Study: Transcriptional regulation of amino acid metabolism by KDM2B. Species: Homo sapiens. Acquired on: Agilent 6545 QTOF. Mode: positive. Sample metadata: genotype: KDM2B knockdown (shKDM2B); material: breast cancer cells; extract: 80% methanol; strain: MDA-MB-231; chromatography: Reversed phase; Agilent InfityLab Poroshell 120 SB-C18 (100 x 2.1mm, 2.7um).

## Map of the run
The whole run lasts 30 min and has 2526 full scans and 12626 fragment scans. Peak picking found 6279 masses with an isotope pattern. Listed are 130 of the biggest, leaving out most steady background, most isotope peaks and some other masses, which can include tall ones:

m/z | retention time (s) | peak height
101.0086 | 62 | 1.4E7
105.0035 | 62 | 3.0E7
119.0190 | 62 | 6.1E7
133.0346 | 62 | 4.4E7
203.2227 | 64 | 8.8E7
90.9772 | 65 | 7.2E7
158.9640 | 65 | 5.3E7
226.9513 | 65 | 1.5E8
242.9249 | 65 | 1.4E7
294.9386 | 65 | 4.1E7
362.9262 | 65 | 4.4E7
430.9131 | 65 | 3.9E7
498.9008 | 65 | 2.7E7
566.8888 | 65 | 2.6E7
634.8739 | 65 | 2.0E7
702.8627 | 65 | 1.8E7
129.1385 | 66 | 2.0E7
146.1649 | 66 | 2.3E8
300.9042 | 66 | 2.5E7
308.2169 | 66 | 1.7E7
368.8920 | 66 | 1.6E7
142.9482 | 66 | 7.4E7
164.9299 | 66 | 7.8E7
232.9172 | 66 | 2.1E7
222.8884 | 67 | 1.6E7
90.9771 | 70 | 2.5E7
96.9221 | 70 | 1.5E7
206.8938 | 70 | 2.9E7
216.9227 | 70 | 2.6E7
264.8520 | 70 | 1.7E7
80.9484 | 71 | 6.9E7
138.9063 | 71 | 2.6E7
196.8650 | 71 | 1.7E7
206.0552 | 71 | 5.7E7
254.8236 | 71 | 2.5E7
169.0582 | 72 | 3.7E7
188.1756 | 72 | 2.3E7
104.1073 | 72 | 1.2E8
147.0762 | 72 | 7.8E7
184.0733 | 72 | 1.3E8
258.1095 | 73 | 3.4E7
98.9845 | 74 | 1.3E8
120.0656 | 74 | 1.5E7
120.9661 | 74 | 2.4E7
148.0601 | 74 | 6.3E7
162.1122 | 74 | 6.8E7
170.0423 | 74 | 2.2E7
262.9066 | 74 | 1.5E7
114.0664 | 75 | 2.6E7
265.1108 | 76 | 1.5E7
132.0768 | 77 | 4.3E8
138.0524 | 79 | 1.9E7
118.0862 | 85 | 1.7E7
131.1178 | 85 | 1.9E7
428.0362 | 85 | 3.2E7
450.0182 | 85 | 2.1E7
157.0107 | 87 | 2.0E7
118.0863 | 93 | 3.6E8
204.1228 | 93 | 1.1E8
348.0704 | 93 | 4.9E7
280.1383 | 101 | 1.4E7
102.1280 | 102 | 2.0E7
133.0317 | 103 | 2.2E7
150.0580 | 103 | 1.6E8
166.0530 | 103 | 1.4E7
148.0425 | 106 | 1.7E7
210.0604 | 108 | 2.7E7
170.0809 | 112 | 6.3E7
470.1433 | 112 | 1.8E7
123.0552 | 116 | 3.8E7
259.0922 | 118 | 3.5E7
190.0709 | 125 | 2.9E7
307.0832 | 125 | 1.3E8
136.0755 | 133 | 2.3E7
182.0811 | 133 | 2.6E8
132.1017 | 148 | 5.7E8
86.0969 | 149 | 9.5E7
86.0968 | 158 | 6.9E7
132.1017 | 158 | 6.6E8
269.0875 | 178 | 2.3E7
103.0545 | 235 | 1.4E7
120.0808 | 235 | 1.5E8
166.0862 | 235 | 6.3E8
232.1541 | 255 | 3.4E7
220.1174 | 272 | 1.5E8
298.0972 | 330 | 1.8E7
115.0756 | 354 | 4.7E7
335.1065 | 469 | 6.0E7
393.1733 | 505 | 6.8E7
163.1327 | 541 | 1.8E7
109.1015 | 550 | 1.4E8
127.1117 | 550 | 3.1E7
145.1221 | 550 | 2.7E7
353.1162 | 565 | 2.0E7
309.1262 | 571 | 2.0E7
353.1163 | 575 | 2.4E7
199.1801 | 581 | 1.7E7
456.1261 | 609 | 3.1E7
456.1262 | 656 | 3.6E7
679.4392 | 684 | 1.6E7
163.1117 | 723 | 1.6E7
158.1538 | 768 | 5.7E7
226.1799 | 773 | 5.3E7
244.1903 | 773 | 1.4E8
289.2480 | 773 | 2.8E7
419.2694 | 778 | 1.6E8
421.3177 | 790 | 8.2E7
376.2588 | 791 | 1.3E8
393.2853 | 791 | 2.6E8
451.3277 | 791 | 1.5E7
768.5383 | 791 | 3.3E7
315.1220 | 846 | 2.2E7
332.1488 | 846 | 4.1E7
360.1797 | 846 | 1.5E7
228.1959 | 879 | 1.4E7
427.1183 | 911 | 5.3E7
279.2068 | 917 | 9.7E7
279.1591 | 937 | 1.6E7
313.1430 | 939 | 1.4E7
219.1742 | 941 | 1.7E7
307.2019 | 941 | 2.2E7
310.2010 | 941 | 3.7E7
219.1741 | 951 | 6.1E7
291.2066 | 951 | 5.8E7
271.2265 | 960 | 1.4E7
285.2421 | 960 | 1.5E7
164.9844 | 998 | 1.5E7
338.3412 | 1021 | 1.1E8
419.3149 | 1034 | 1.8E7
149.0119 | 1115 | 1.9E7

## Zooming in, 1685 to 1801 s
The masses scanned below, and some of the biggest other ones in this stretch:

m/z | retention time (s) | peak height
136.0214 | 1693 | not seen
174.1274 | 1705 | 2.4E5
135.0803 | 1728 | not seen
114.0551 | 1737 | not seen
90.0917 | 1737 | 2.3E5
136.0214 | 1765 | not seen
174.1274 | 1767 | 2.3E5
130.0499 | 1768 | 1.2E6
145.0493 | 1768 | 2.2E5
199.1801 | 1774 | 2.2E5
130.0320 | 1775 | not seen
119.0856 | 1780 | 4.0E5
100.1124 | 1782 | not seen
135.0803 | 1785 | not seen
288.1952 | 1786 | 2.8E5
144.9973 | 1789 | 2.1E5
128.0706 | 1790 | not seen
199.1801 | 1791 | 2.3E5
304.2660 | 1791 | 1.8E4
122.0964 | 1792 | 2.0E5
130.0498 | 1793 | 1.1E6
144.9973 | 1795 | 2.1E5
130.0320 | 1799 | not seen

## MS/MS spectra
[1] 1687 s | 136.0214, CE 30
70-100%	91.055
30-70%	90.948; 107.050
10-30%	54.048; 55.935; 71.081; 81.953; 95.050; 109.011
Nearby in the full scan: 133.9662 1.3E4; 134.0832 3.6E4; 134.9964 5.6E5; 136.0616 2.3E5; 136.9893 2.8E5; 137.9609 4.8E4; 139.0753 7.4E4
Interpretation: Likely inorganic or metal-containing ion. This scan alone may not settle the call. Estimated probability 0.78.

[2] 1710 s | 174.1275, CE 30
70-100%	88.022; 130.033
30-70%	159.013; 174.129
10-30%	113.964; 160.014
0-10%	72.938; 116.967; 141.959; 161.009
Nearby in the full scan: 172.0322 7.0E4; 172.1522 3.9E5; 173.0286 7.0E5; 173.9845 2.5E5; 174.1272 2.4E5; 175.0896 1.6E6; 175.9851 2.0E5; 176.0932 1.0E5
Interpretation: Ion formula probably C12H16N+. The call may need more than this one scan. Some main peaks are unassigned, so the spectrum may be mixed. The spectrum may be mixed.

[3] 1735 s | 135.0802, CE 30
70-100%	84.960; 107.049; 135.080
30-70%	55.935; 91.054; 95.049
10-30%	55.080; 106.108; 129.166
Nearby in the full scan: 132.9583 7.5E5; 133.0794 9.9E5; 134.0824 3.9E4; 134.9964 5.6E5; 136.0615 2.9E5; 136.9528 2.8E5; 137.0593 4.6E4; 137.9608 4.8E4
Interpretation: Composition C9H11O+; not identified further.

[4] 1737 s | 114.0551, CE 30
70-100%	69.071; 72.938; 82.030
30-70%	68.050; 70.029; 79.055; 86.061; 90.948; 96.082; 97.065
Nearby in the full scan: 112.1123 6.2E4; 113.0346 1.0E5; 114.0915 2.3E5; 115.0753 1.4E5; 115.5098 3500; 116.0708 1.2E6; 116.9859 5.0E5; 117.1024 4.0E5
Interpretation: Ion formula probably C5H8NO2+. Possibly formed in the source.

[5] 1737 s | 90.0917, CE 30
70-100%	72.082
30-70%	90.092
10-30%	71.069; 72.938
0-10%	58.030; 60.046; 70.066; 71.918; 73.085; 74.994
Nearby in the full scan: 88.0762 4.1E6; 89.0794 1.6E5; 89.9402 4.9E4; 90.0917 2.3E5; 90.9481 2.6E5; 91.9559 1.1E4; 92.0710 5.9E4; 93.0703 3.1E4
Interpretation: Losses from the precursor: H2O to 72.082. Small ions: 72.082 C4H10N+.

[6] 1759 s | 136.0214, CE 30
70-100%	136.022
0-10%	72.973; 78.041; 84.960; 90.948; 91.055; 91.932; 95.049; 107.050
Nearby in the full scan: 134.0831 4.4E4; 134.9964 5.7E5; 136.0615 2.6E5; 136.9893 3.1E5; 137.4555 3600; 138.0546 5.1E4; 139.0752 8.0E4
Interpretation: Ion formula probably C7H6NS+. This scan alone may not settle the call.

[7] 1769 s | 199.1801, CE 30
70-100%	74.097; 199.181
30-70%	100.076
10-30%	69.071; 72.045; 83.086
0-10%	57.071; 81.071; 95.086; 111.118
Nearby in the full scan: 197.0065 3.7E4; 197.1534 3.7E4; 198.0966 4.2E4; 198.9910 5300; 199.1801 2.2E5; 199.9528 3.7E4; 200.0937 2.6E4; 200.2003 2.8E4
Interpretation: C11H23N2O+; most likely C11H22N2O as [M+H]+. No structure assigned. Estimated probability 0.96. Class: Organic carbonic acids and derivatives.
Chance of each structure for C11H22N2O [M+H]+:
  3-cyclohexyl-1,1-diethylurea, CCN(CC)C(=O)NC1CCCCC1: 0.26
  something else: 0.74
Peak assignments:
  57.071 C4H9+
  69.071 C5H9+
  72.045 C3H6NO+
  74.097 C4H12N+
  81.071 C6H9+
  83.086 C6H11+
  95.086 C7H11+
  100.076 C5H10NO+ (C6H13N lost)
  111.118 C8H15+ (C3H8N2O lost)
  199.181 C11H23N2O+ (precursor)

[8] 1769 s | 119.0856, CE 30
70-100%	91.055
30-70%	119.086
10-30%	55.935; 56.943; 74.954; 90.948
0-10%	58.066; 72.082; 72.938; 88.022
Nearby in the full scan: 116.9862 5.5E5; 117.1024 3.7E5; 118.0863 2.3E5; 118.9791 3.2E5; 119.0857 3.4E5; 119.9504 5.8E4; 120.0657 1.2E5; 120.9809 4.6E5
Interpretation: Composition C9H11+; not identified further. Possibly formed in the source. Estimated probability 0.98.
Peak assignments:
  91.055 C7H7+ (C2H4 lost)
  119.086 C9H11+ (precursor)

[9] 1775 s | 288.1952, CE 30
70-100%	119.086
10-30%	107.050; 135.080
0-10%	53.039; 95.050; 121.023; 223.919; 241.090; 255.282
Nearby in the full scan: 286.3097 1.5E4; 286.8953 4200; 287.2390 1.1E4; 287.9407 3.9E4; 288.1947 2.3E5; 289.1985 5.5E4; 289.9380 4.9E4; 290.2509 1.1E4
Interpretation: C18H26NO2+; most likely C18H22O2 as [M+NH4]+. No structure assigned. Estimated probability 0.97. Class: Benzene and substituted derivatives.
Chance of each structure for C18H22O2 [M+NH4]+:
  Dicumyl peroxide, CC(C)(OOC(C)(C)c1ccccc1)c1ccccc1: 0.10
  something else: 0.90
Peak assignments:
  53.039 C4H5+
  95.050 C6H7O+
  107.050 C7H7O+
  119.086 C9H11+
  135.080 C9H11O+

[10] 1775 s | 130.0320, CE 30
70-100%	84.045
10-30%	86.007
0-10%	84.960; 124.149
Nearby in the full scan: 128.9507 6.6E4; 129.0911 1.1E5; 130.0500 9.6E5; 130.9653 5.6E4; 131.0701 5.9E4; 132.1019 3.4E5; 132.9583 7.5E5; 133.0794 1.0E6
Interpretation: Composition C5H8NOS+; not identified further. Possibly formed in the source. Estimated probability 1.00.
Peak assignments:
  84.045 C4H6NO+ (CH2S lost)
  86.007 C3H4NS+ (C2H4O lost)

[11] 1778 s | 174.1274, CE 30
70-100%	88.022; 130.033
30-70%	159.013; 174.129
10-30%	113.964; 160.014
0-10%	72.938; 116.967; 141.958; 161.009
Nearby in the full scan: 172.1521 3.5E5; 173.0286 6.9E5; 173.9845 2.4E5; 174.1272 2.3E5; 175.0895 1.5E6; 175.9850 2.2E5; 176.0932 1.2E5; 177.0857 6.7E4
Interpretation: Ion formula probably C12H16N+. The call may need more than this one scan. Some main peaks are unassigned, so the spectrum may be mixed. The spectrum may be mixed.

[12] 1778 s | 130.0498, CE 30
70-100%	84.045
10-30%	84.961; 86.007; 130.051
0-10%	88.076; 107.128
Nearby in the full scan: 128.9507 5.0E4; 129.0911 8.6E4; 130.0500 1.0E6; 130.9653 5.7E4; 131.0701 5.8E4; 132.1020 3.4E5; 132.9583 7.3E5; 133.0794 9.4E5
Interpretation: Composition C5H8NO3+; not identified further. Estimated probability 0.99. Class: Carboxylic acids and derivatives.
Peak assignments:
  84.045 C4H6NO+ (CH2O2 lost)
  130.051 C5H8NO3+ (precursor)

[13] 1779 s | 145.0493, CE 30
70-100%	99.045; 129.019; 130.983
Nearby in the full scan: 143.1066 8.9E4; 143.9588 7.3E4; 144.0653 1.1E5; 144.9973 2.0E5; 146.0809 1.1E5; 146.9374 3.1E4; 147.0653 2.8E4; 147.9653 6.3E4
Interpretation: Composition C6H9O4+; not identified further. Possibly formed in the source. Estimated probability 1.00.
Peak assignments:
  99.045 C5H7O2+ (CH2O2 lost)
  129.019 C5H5O4+ (CH4 lost)

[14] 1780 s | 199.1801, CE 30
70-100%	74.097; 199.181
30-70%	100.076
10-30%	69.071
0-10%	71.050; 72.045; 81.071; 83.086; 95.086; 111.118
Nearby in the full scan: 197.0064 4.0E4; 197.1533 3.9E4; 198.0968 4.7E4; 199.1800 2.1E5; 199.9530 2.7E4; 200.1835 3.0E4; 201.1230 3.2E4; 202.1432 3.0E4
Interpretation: C11H23N2O+; most likely C11H22N2O as [M+H]+. No structure assigned. Estimated probability 0.96. Class: Organic carbonic acids and derivatives.
Chance of each structure for C11H22N2O [M+H]+:
  3-cyclohexyl-1,1-diethylurea, CCN(CC)C(=O)NC1CCCCC1: 0.27
  something else: 0.73
Peak assignments:
  69.071 C5H9+
  71.050 C4H7O+
  72.045 C3H6NO+
  74.097 C4H12N+
  81.071 C6H9+
  83.086 C6H11+
  95.086 C7H11+
  100.076 C5H10NO+ (C6H13N lost)
  111.118 C8H15+ (C3H8N2O lost)
  199.181 C11H23N2O+ (precursor)

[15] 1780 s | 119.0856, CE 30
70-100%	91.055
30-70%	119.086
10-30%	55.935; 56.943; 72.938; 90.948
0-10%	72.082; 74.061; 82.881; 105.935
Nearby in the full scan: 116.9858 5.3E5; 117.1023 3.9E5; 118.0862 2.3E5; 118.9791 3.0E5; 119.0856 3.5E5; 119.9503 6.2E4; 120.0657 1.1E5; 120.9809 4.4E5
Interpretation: Composition C9H11+; not identified further. Possibly formed in the source. Estimated probability 0.98.
Peak assignments:
  91.055 C7H7+ (C2H4 lost)
  119.086 C9H11+ (precursor)

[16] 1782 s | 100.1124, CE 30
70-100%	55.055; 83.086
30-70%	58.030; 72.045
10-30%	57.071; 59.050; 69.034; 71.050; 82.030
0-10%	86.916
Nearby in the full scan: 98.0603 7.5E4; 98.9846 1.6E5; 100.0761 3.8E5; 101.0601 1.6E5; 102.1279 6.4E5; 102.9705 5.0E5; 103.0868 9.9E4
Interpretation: Composition C6H14N+; not identified further. Estimated probability 0.97.
Peak assignments:
  55.055 C4H7+ (C2H7N lost)
  57.071 C4H9+ (C2H5N lost)
  83.086 C6H11+ (NH3 lost)

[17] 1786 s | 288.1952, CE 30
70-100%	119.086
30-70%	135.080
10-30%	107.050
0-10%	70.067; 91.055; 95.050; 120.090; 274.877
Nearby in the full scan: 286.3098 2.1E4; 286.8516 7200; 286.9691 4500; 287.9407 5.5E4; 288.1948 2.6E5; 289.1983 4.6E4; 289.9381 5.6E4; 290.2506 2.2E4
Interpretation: C18H26NO2+; most likely C18H22O2 as [M+NH4]+. No structure assigned. Estimated probability 0.98. Class: Benzene and substituted derivatives.
Chance of each structure for C18H22O2 [M+NH4]+:
  Dicumyl peroxide, CC(C)(OOC(C)(C)c1ccccc1)c1ccccc1: 0.10
  something else: 0.90
Peak assignments:
  91.055 C7H7+
  95.050 C6H7O+
  107.050 C7H7O+
  119.086 C9H11+
  135.080 C9H11O+

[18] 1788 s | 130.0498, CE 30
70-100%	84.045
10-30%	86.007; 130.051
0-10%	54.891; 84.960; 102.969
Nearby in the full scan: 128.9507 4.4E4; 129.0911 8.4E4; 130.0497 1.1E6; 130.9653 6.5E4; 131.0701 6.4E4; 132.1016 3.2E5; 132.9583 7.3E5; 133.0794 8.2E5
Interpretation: Composition C5H8NO3+; not identified further. Estimated probability 0.99. Class: Carboxylic acids and derivatives.
Peak assignments:
  84.045 C4H6NO+ (CH2O2 lost)
  130.051 C5H8NO3+ (precursor)

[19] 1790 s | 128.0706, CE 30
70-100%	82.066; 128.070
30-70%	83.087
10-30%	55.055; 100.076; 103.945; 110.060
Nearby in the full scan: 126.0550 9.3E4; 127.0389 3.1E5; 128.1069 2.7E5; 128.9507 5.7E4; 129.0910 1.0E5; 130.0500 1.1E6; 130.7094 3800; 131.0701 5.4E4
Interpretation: Composition C6H10NO2+; not identified further. This scan alone may not settle the call. Estimated probability 0.98.
Peak assignments:
  55.055 C4H7+ (C2H3NO2 lost)
  82.066 C5H8N+ (CH2O2 lost)
  100.076 C5H10NO+ (CO lost)
  110.060 C6H8NO+ (H2O lost)
  128.070 C6H10NO2+ (precursor)

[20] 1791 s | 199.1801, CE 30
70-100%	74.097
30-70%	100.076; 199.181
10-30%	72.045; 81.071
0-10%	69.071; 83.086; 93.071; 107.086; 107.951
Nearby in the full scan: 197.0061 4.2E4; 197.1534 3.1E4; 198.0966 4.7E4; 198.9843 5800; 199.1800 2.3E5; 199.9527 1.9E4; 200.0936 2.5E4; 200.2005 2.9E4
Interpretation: C11H23N2O+; most likely C11H22N2O as [M+H]+. No structure assigned. Estimated probability 0.95. Class: Organic carbonic acids and derivatives.
Chance of each structure for C11H22N2O [M+H]+:
  3-cyclohexyl-1,1-diethylurea, CCN(CC)C(=O)NC1CCCCC1: 0.26
  something else: 0.74
Peak assignments:
  69.071 C5H9+
  72.045 C3H6NO+
  74.097 C4H12N+
  81.071 C6H9+
  83.086 C6H11+
  93.071 C7H9+
  100.076 C5H10NO+ (C6H13N lost)
  107.086 C8H11+
  199.181 C11H23N2O+ (precursor)

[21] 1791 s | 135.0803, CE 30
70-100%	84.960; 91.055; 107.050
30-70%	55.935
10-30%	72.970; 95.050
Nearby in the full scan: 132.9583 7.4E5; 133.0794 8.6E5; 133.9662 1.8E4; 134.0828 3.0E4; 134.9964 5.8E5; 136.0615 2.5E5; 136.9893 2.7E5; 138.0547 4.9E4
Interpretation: Composition C9H11O+; not identified further. Estimated probability 1.00.
Peak assignments:
  91.055 C7H7+ (C2H4O lost)
  95.050 C6H7O+ (C3H4 lost)
  107.050 C7H7O+ (C2H4 lost)

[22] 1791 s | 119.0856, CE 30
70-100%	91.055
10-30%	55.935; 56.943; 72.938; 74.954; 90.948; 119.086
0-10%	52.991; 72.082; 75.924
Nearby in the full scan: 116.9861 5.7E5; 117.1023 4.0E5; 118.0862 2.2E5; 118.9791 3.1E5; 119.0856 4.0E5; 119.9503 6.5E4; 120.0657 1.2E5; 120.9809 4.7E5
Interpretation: Composition C9H11+; not identified further. Possibly formed in the source. Estimated probability 0.97.
Peak assignments:
  91.055 C7H7+ (C2H4 lost)
  119.086 C9H11+ (precursor)

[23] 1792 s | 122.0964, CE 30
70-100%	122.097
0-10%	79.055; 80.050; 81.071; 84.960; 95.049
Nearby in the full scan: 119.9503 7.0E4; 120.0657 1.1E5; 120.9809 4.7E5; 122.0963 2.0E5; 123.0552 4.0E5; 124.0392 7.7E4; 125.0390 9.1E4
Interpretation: Composition C8H12N+; not identified further. Estimated probability 0.97.
Peak assignments:
  79.055 C6H7+ (C2H5N lost)
  80.050 C5H6N+ (C3H6 lost)
  81.071 C6H9+ (C2H3N lost)
  122.097 C8H12N+ (precursor)

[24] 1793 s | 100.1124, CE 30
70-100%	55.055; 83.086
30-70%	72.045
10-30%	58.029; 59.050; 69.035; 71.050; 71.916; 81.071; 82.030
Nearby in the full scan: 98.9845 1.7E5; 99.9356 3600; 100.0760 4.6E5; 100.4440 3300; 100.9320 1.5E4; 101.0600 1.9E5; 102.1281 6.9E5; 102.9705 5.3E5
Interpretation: Composition C6H14N+; not identified further. Estimated probability 0.97.
Peak assignments:
  55.055 C4H7+ (C2H7N lost)
  83.086 C6H11+ (NH3 lost)

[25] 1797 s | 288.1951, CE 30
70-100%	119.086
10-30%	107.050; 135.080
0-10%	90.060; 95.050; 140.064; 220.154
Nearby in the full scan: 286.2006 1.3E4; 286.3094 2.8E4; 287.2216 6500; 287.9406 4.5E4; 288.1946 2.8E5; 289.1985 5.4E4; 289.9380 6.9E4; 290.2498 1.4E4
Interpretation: C18H26NO2+; most likely C18H22O2 as [M+NH4]+. No structure assigned. Estimated probability 0.98. Class: Benzene and substituted derivatives.
Chance of each structure for C18H22O2 [M+NH4]+:
  Dicumyl peroxide, CC(C)(OOC(C)(C)c1ccccc1)c1ccccc1: 0.10
  something else: 0.90
Peak assignments:
  95.050 C6H7O+
  107.050 C7H7O+
  119.086 C9H11+
  135.080 C9H11O+

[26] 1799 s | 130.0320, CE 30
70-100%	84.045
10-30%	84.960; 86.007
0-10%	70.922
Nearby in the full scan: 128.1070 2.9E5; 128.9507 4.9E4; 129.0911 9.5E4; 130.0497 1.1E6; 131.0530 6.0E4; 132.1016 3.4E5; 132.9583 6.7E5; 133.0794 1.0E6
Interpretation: Composition C5H8NOS+; not identified further. Possibly formed in the source. Estimated probability 1.00.
Peak assignments:
  84.045 C4H6NO+ (CH2S lost)
  86.007 C3H4NS+ (C2H4O lost)

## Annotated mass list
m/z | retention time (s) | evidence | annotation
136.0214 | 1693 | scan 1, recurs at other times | probably an inorganic or metal-containing ion (not in the survey scan, so doubtful) (perhaps background, or a peak's tail)
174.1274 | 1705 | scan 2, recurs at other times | tentatively C12H16N+ (the spectrum may be mixed) (perhaps background, or a peak's tail)
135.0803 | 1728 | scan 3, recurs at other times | probably C9H11O+ (not in the survey scan, so doubtful) (perhaps background, or a peak's tail)
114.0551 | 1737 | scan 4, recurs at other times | tentatively C5H8NO2+ (not in the survey scan, so doubtful) (perhaps background, or a peak's tail)
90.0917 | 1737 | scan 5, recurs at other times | no label (perhaps background, or a peak's tail)
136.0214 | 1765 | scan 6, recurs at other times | tentatively C7H6NS+ (not in the survey scan, so doubtful) (perhaps background, or a peak's tail)
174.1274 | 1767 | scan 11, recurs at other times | tentatively C12H16N+ (the spectrum may be mixed) (perhaps background, or a peak's tail)
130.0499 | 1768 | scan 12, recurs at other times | C5H8NO3+ (perhaps background, or a peak's tail)
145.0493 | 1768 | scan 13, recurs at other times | C6H9O4+ (perhaps background, or a peak's tail)
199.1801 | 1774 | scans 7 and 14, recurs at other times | probably C11H22N2O [M+H]+ (perhaps background, or a peak's tail)
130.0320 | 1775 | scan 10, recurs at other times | C5H8NOS+ (not in the survey scan, so doubtful) (perhaps background, or a peak's tail)
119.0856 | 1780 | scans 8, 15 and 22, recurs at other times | probably C9H11+ (perhaps background, or a peak's tail)
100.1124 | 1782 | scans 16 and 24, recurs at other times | C6H14N+ (not in the survey scan, so doubtful) (perhaps background, or a peak's tail)
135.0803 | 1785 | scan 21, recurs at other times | C9H11O+ (not in the survey scan, so doubtful) (perhaps background, or a peak's tail)
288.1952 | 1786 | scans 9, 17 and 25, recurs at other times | probably C18H22O2 [M+NH4]+ (perhaps background, or a peak's tail)
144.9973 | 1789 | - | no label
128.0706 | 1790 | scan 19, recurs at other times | probably C6H10NO2+ (not in the survey scan, so doubtful) (perhaps background, or a peak's tail)
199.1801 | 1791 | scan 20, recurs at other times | probably C11H22N2O [M+H]+ (perhaps background, or a peak's tail)
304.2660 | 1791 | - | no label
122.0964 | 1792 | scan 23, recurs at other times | C8H12N+ (perhaps background, or a peak's tail)
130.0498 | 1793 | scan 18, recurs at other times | C5H8NO3+ (perhaps background, or a peak's tail)
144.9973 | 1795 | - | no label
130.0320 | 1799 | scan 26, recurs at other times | C5H8NOS+ (not in the survey scan, so doubtful) (perhaps background, or a peak's tail)